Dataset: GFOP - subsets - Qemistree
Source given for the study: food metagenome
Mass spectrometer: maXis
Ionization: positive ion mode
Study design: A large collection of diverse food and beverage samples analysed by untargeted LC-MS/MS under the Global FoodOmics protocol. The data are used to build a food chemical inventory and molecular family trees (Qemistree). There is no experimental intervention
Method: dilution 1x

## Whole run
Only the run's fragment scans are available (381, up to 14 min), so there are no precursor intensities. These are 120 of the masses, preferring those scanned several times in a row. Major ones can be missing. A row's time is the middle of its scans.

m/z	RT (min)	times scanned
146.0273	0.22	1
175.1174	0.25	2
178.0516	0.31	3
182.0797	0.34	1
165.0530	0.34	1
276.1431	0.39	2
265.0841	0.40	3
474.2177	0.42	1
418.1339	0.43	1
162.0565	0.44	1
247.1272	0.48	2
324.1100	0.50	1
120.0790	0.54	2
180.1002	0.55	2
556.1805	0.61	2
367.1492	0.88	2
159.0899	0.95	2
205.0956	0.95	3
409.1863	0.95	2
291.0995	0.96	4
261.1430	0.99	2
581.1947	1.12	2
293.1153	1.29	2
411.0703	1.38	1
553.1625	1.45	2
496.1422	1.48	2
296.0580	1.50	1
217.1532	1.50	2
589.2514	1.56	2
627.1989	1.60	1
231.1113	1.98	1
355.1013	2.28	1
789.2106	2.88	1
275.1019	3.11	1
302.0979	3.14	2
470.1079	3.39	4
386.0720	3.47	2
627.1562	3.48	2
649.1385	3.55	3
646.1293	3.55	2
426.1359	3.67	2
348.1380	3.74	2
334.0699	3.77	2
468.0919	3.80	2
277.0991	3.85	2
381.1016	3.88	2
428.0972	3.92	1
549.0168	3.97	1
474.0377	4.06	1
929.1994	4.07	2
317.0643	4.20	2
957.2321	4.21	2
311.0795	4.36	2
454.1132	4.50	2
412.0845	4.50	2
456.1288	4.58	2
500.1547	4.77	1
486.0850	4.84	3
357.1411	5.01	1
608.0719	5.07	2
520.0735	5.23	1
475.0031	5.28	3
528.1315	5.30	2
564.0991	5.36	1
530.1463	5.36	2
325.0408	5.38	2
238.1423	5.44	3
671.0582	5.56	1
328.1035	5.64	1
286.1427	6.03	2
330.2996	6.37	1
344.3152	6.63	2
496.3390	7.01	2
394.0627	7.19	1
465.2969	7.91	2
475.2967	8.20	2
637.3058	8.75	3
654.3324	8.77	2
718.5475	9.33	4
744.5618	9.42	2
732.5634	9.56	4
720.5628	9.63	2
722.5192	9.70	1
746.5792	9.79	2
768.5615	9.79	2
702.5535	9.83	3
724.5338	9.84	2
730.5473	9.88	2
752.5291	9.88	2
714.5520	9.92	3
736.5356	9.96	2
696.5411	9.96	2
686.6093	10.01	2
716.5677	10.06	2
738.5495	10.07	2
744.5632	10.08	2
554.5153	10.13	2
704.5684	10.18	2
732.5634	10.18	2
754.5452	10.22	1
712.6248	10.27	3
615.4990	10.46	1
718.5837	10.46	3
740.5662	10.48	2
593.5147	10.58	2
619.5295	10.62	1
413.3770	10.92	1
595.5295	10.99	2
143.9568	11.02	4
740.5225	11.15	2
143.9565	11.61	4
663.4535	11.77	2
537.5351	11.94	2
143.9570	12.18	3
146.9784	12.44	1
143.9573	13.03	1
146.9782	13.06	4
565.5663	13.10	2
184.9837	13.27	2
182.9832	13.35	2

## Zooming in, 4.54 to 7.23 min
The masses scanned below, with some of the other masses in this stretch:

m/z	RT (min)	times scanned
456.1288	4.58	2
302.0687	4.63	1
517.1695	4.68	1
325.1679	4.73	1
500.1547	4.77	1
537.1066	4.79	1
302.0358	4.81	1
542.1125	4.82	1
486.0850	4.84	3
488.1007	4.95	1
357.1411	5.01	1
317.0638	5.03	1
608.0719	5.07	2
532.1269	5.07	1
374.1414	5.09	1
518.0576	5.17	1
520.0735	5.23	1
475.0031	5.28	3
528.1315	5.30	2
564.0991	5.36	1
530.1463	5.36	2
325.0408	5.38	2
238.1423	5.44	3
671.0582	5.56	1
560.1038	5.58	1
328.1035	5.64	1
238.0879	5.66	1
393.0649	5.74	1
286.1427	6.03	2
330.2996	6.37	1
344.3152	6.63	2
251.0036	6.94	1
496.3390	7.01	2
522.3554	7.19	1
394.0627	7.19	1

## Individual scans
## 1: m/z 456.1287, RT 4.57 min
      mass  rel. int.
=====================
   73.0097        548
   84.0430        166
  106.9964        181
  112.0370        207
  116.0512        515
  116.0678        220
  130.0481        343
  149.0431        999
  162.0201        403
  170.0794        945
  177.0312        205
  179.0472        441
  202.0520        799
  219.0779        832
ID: Best ion formula, uncertain: C16H30N3O6S3+.
Annotated peaks:
- 73.0097 C3H5S+
- 84.0430 C4H6NO+
- 112.0370 C5H6NO2+
- 116.0512 C5H10NS+
- 116.0678 C5H10NO2+
- 130.0481 C5H8NO3+
- 162.0201 C5H8NO3S+
- 170.0794 C8H12NO3+
- 202.0520 C8H12NO3S+

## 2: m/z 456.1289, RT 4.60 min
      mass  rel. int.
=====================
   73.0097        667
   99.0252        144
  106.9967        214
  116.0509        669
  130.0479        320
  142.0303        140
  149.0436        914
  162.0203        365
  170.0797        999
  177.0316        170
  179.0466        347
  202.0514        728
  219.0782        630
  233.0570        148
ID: Best ion formula, uncertain: C16H30N3O6S3+.
Annotated peaks:
- 73.0097 C3H5S+
- 99.0252 C5H7S+
- 116.0509 C5H10NS+
- 130.0479 C5H8NO3+
- 142.0303 C6H8NOS+
- 162.0203 C5H8NO3S+
- 170.0797 C8H12NO3+
- 202.0514 C8H12NO3S+

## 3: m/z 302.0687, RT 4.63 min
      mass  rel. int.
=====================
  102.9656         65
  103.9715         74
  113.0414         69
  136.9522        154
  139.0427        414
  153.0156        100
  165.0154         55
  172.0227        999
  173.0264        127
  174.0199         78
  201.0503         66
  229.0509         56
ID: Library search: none. Formula candidates: C12H16NO6S+ 0.52. Top candidate: [M+H]+ of C12H15NO6S. Assuming C12H16NO6S+: fragment formulas: 229.0509 C10H13O4S+, 174.0199 C6H8NO3S+, 172.0227 C6H6NO5+, 165.0154 C8H5O4+, 153.0156 C7H5O4+, 139.0427 C4H11O3S+, 136.9522 C2HO5S+, 113.0414 C6H9S+.

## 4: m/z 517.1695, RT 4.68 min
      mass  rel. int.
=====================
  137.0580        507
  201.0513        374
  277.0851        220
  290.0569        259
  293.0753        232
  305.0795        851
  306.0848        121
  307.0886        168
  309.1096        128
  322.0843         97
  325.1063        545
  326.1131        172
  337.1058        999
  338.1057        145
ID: The ion is C26H29O11+.
Annotated peaks:
- 137.0580 C8H9O2+
- 201.0513 C12H9O3+
- 277.0851 C18H13O3+
- 293.0753 C18H13O4+
- 305.0795 C19H13O4+
- 309.1096 C19H17O4+
- 337.1058 C20H17O5+

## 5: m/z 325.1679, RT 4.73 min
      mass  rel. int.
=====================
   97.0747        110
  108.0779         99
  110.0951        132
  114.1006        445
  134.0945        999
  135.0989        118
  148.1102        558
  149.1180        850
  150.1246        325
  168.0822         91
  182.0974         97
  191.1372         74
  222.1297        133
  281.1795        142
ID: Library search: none. Formula candidates: C15H25N4O2S+ 0.10.

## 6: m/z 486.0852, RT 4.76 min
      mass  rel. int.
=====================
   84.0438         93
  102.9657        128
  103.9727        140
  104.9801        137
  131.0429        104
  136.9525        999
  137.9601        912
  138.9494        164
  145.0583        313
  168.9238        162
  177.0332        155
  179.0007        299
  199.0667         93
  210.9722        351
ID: Likely inorganic or metal-containing ion.

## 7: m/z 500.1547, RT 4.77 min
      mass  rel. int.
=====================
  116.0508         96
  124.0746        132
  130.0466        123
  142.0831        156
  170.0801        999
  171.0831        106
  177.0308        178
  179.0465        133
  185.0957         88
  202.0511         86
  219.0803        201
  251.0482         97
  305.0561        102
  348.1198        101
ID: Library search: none. Formula: undetermined.

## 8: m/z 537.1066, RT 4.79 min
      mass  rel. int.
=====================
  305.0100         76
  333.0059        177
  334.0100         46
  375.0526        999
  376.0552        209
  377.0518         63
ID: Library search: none. Formula candidates: C24H25O12S+ 0.21. Losses from the precursor: C6H10O5 to 375.0526.

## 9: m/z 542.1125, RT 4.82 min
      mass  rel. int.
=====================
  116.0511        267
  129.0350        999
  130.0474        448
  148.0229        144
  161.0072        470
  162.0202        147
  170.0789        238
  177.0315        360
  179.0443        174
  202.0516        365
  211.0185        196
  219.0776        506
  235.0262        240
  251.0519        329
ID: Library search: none. Formula: undetermined.

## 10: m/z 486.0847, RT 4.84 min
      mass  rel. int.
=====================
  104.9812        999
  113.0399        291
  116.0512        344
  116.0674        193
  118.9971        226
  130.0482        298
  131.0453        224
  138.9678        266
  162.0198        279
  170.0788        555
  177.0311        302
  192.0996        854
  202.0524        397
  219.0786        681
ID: Likely inorganic or metal-containing ion. This scan alone may not settle the call.

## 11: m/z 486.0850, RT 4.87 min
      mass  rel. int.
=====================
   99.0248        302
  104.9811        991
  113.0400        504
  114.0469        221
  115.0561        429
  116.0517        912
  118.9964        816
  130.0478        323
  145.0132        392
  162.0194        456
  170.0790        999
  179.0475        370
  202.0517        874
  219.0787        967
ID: Likely inorganic or metal-containing ion. This scan alone may not settle the call.

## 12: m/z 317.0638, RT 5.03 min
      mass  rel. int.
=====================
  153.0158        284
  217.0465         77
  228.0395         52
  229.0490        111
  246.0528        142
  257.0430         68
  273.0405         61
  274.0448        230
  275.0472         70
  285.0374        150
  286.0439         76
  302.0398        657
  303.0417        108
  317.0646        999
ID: The ion is C16H13O7+. Class: Flavonoids.
Annotated peaks:
- 153.0158 C7H5O4+
- 217.0465 C12H9O4+
- 229.0490 C13H9O4+ (loss of C3H4O3)
- 257.0430 C14H9O5+ (loss of C2H4O2)
- 285.0374 C15H9O6+ (loss of CH4O)
- 317.0646 precursor

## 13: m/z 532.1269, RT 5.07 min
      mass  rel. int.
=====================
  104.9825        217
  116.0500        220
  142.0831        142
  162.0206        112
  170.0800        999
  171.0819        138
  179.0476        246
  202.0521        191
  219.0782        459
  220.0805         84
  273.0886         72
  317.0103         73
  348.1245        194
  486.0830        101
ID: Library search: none. Formula candidates: C25H26NO10S+ 0.16. Losses from the precursor: C2H6O to 486.0830.

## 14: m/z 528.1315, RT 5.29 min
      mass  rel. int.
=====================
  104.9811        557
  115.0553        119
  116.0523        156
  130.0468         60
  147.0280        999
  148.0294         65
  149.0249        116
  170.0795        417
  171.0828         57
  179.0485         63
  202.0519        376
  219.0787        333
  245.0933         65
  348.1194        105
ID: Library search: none. Formula candidates: C26H26NO9S+ 0.21.

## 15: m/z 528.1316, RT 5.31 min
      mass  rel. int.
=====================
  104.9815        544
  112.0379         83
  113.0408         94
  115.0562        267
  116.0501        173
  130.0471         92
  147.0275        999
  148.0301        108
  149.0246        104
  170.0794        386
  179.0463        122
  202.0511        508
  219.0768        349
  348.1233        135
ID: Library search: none. Formula candidates: C26H26NO9S+ 0.18.

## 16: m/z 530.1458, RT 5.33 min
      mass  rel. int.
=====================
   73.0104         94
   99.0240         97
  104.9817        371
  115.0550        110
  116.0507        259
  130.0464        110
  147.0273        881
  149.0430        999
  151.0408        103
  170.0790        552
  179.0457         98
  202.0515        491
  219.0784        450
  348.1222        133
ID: Likely siloxane background ion.

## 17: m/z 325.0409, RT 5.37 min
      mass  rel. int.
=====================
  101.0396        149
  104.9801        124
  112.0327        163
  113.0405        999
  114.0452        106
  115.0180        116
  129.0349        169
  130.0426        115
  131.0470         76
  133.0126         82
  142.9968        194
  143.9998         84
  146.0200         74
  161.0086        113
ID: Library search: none. Formula candidates: C12H13N4O3S2+ 0.28.

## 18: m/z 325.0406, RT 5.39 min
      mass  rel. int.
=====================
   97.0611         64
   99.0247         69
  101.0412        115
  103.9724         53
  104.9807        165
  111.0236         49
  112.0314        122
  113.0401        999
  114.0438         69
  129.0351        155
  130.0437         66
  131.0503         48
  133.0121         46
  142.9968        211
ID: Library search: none. Formula candidates: C12H13N4O3S2+ 0.35; C11H17O7S2+ 0.08.

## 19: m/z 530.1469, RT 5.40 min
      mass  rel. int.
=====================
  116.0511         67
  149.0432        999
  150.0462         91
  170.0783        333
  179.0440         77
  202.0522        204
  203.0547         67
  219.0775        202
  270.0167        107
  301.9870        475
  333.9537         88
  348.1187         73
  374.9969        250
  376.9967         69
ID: Likely siloxane background ion.

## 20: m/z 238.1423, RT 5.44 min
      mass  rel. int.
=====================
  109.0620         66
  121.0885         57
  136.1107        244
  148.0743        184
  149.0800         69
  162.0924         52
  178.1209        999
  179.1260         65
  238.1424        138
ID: Likely formula C13H19NO3 ([M+H]+, ion C13H20NO3+).
Annotated peaks:
- 109.0620 C7H9O+
- 136.1107 C9H14N+
- 148.0743 C9H10NO+ (loss of C4H10O2)
- 178.1209 C11H16NO+ (loss of C2H4O2)
- 238.1424 precursor

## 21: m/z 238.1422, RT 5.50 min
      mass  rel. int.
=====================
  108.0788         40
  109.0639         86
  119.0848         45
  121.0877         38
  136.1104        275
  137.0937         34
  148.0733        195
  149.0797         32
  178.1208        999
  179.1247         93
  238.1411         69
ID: Likely formula C13H19NO3 ([M+H]+, ion C13H20NO3+).
Annotated peaks:
- 109.0639 C7H9O+
- 119.0848 C9H11+
- 136.1104 C9H14N+
- 148.0733 C9H10NO+ (loss of C4H10O2)
- 178.1208 C11H16NO+ (loss of C2H4O2)
- 238.1411 precursor

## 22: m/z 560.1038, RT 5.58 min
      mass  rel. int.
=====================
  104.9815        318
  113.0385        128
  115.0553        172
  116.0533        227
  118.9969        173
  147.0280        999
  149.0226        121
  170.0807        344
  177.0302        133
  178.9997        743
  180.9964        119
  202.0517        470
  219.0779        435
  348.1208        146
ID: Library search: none. Formula candidates: C22H26NO14S+ 0.49.

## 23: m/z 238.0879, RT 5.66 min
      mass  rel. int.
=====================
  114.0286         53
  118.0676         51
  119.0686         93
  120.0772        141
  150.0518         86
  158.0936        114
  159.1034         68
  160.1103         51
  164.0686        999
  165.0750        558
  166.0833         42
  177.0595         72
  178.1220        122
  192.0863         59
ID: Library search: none. Formula candidates: C12H16NO2S+ 0.73; C15H12NO2+ 0.24. Top candidate: [M+H]+ of C12H15NO2S. Assuming C12H16NO2S+: assigned product ions: 178.1220 C11H16NO+, 166.0833 C9H12NO2+, 164.0686 C9H10NO2+, 160.1103 C11H14N+, 158.0936 C11H12N+, 150.0518 C8H8NO2+, 118.0676 C5H12NS+.

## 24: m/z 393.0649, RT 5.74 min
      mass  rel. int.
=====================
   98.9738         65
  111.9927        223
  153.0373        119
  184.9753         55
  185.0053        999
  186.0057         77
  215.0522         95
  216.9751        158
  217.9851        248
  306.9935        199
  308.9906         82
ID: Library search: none. Formula candidates: C13H18N2O10P+ 0.10.

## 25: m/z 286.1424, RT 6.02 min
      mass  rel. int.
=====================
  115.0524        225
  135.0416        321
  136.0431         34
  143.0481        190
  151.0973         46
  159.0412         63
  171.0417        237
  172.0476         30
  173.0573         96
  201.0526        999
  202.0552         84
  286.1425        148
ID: Putatively Piperine (C17H19NO3, [M+H]+): O=C(C=CC=Cc1ccc2c(c1)OCO2)N1CCCCC1.
Annotated peaks:
- 115.0524 C9H7+
- 135.0416 C8H7O2+
- 143.0481 C10H7O+
- 159.0412 C10H7O2+
- 171.0417 C11H7O2+
- 173.0573 C11H9O2+ (piece *C=CC=Cc1ccc2c(c1)OCO2)
- 201.0526 C12H9O3+ (piece *C(=O)C=CC=Cc1ccc2c(c1)OCO2)
- 286.1425 precursor

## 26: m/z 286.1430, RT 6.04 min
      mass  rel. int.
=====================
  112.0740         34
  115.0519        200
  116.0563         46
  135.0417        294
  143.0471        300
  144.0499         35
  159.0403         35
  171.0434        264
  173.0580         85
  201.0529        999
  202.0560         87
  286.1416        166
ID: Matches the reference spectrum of Piperine. Formula C17H19NO3, ion [M+H]+, structure O=C(C=CC=Cc1ccc2c(c1)OCO2)N1CCCCC1.
Annotated peaks:
- 112.0740 C6H10NO+ (piece *C(=O)N1CCCCC1)
- 115.0519 C9H7+
- 135.0417 C8H7O2+
- 143.0471 C10H7O+
- 171.0434 C11H7O2+
- 173.0580 C11H9O2+ (piece *C=CC=Cc1ccc2c(c1)OCO2)
- 201.0529 C12H9O3+ (piece *C(=O)C=CC=Cc1ccc2c(c1)OCO2)
- 286.1416 precursor

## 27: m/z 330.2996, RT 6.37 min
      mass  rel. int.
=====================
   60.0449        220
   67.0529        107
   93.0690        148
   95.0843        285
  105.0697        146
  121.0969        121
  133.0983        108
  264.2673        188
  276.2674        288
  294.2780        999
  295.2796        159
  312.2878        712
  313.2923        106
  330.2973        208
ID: Likely formula C19H39NO3 ([M+H]+, ion C19H40NO3+).
Annotated peaks:
- 60.0449 C2H6NO+
- 67.0529 C5H7+
- 93.0690 C7H9+
- 95.0843 C7H11+
- 105.0697 C8H9+
- 133.0983 C10H13+
- 264.2673 C18H34N+
- 276.2674 C19H34N+ (loss of 3 H2O)
- 294.2780 C19H36NO+ (loss of 2 H2O)
- 312.2878 C19H38NO2+ (loss of H2O)
- 330.2973 precursor

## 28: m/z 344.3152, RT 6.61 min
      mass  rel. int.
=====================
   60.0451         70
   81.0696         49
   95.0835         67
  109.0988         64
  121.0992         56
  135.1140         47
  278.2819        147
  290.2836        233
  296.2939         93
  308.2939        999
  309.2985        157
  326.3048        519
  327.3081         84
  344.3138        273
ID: Likely formula C20H41NO3 ([M+H]+, ion C20H42NO3+).
Annotated peaks:
- 60.0451 C2H6NO+
- 81.0696 C6H9+
- 95.0835 C7H11+
- 109.0988 C8H13+
- 121.0992 C9H13+
- 135.1140 C10H15+
- 278.2819 C19H36N+
- 290.2836 C20H36N+ (loss of 3 H2O)
- 296.2939 C19H38NO+ (loss of CH4O2)
- 308.2939 C20H38NO+ (loss of 2 H2O)
- 326.3048 C20H40NO2+ (loss of H2O)
- 344.3138 precursor

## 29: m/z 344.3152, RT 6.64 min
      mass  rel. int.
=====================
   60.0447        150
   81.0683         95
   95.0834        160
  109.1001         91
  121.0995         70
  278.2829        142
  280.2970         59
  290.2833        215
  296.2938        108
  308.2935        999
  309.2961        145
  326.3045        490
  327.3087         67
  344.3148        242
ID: Likely formula C20H41NO3 ([M+H]+, ion C20H42NO3+).
Annotated peaks:
- 60.0447 C2H6NO+
- 81.0683 C6H9+
- 95.0834 C7H11+
- 109.1001 C8H13+
- 121.0995 C9H13+
- 278.2829 C19H36N+
- 280.2970 C19H38N+ (loss of CH2O2 + H2O)
- 290.2833 C20H36N+ (loss of 3 H2O)
- 296.2938 C19H38NO+ (loss of CH4O2)
- 308.2935 C20H38NO+ (loss of 2 H2O)
- 326.3045 C20H40NO2+ (loss of H2O)
- 344.3148 precursor

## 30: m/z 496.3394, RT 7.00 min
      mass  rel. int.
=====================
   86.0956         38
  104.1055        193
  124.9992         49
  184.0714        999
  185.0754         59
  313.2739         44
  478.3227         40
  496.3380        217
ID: lysophosphatidylcholine; LPC 16:0; C24H50NO7P; [M+H]+.
Annotated peaks:
- 104.1055 C5H14NO+
- 124.9992 C2H6O4P+
- 184.0714 C5H15NO4P+
- 478.3227 C24H49NO6P+ (loss of H2O)
- 496.3380 precursor

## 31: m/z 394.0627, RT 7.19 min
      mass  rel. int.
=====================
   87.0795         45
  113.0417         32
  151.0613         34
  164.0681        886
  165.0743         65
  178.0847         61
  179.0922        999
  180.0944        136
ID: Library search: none. Formula candidates: C12H17N3O10P+ 0.23.

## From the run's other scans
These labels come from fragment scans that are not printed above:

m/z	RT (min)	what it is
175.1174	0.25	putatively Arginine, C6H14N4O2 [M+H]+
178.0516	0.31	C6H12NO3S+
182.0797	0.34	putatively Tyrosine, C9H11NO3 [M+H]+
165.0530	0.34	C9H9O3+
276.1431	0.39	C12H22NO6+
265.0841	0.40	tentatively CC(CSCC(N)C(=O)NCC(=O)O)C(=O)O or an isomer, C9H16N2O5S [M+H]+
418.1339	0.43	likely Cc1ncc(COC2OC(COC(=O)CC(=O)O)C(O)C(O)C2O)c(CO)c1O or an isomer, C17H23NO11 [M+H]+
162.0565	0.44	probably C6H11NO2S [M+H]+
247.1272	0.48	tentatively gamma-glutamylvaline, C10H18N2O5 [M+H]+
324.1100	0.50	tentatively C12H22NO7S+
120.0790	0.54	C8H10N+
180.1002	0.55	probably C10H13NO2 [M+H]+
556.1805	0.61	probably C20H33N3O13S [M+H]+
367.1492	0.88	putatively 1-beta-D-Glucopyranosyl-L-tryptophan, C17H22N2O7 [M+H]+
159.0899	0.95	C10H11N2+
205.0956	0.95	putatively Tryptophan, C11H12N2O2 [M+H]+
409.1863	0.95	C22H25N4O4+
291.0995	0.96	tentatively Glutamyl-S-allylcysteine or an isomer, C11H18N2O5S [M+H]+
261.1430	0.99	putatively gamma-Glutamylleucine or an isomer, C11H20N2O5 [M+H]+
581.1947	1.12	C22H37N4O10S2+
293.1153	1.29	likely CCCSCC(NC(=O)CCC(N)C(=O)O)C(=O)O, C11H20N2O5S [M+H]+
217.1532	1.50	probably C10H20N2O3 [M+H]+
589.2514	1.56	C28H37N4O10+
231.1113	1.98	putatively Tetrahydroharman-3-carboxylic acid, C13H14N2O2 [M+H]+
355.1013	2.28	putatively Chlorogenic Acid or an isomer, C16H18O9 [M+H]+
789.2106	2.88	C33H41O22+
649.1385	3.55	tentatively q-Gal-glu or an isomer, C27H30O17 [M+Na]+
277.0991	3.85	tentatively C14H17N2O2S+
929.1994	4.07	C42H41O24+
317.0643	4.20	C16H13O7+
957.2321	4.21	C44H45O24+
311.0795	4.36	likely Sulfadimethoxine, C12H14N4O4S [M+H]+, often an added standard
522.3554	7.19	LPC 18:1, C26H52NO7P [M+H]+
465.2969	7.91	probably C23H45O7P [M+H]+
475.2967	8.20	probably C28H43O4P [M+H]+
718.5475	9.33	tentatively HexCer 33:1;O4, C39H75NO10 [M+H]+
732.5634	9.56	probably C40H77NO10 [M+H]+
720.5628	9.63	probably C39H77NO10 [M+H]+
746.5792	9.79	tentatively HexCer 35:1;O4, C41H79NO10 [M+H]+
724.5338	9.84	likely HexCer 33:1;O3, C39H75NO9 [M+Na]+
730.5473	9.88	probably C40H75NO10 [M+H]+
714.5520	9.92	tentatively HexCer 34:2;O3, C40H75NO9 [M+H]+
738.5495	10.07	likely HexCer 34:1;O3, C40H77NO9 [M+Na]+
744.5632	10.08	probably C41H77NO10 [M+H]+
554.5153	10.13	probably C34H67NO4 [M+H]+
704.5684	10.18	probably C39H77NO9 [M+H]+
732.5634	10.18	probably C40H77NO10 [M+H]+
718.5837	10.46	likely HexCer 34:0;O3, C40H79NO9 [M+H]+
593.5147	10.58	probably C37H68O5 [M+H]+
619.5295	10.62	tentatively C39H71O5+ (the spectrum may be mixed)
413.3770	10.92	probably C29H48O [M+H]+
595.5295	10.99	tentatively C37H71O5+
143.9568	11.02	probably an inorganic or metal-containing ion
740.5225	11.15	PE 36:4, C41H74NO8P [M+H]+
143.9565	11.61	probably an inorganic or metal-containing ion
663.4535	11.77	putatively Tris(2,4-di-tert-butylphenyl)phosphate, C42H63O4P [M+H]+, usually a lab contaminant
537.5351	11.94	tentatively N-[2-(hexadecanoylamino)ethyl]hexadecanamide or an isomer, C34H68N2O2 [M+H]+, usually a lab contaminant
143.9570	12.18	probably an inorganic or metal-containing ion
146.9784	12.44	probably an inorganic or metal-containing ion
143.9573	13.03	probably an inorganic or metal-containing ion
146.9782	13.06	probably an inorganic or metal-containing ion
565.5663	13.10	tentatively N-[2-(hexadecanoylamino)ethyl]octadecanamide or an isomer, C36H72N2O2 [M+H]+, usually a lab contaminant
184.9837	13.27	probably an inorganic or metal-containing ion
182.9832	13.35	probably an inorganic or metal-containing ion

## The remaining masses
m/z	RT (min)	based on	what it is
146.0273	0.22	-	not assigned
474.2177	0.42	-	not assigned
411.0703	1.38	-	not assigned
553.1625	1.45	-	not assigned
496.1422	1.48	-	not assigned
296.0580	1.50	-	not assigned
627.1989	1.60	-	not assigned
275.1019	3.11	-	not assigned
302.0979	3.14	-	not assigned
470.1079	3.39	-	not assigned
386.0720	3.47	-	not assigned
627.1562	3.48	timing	probably [M+H]+ of the molecule that gives 649.1385 (tentatively q-Gal-glu or an isomer)
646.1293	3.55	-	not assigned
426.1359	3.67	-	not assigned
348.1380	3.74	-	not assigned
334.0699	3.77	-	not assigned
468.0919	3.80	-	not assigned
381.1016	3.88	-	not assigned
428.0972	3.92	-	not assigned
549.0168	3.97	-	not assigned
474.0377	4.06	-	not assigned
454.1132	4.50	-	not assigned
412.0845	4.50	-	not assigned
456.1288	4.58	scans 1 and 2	tentatively C16H30N3O6S3+
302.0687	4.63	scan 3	not assigned
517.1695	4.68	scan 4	C26H29O11+
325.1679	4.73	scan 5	not assigned
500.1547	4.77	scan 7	not assigned
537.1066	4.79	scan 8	not assigned
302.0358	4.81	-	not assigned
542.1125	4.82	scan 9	not assigned
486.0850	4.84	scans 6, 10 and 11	probably an inorganic or metal-containing ion
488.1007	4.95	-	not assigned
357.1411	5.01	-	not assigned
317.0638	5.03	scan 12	C16H13O7+
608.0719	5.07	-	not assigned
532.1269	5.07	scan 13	not assigned
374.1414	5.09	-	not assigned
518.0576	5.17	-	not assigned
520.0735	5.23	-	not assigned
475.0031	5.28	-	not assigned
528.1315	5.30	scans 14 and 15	not assigned
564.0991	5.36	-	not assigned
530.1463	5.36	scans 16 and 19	probably a siloxane background ion
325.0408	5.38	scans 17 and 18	not assigned
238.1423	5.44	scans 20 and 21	probably C13H19NO3 [M+H]+
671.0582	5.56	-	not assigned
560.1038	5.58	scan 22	not assigned
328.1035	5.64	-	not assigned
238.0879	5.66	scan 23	not assigned
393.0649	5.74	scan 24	not assigned
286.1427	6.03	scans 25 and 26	putatively Piperine, C17H19NO3 [M+H]+
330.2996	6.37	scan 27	probably C19H39NO3 [M+H]+
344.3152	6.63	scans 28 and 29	probably C20H41NO3 [M+H]+
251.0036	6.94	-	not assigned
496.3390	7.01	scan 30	LPC 16:0, C24H50NO7P [M+H]+
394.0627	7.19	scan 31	not assigned
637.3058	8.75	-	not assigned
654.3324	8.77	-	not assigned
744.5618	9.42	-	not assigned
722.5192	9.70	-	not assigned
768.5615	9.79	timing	probably [M+Na]+ of the molecule that gives 746.5792 (tentatively HexCer 35:1;O4)
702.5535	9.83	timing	probably [M+H]+ of the molecule that gives 724.5338 (likely HexCer 33:1;O3)
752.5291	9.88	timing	probably [M+Na]+ of the molecule that gives 730.5473 (C40H75NO10)
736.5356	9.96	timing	probably [M+Na]+ of the molecule that gives 714.5520 (tentatively HexCer 34:2;O3)
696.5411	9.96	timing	probably [M+H-H2O]+ of the molecule that gives 714.5520 (tentatively HexCer 34:2;O3)
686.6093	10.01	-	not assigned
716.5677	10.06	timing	probably [M+H]+ of the molecule that gives 738.5495 (likely HexCer 34:1;O3)
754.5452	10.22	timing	probably [M+Na]+ of the molecule that gives 732.5634 (C40H77NO10)
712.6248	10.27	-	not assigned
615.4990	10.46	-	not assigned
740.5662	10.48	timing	probably [M+Na]+ of the molecule that gives 718.5837 (likely HexCer 34:0;O3)

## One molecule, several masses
- At 3.55 min, 2 masses probably come from one molecule, tentatively q-Gal-glu or an isomer (C27H30O17): 649.1385 [M+Na]+ and 627.1562 [M+H]+.
- At 9.79 min, 2 masses probably come from one molecule, tentatively HexCer 35:1;O4 (C41H79NO10): 746.5792 [M+H]+ and 768.5615 [M+Na]+.
- At 9.84 min, 2 masses probably come from one molecule, likely HexCer 33:1;O3 (C39H75NO9): 724.5338 [M+Na]+ and 702.5535 [M+H]+.
- At 9.88 min, 2 masses probably come from one molecule, C40H75NO10: 730.5473 [M+H]+ and 752.5291 [M+Na]+.
- At 9.92 min, 3 masses probably come from one molecule, tentatively HexCer 34:2;O3 (C40H75NO9): 714.5520 [M+H]+, 736.5356 [M+Na]+ and 696.5411 [M+H-H2O]+.
- At 10.07 min, 2 masses probably come from one molecule, likely HexCer 34:1;O3 (C40H77NO9): 738.5495 [M+Na]+ and 716.5677 [M+H]+.
- At 10.18 min, 2 masses probably come from one molecule, C40H77NO10: 732.5634 [M+H]+ and 754.5452 [M+Na]+.
- At 10.46 min, 2 masses probably come from one molecule, likely HexCer 34:0;O3 (C40H79NO9): 718.5837 [M+H]+ and 740.5662 [M+Na]+.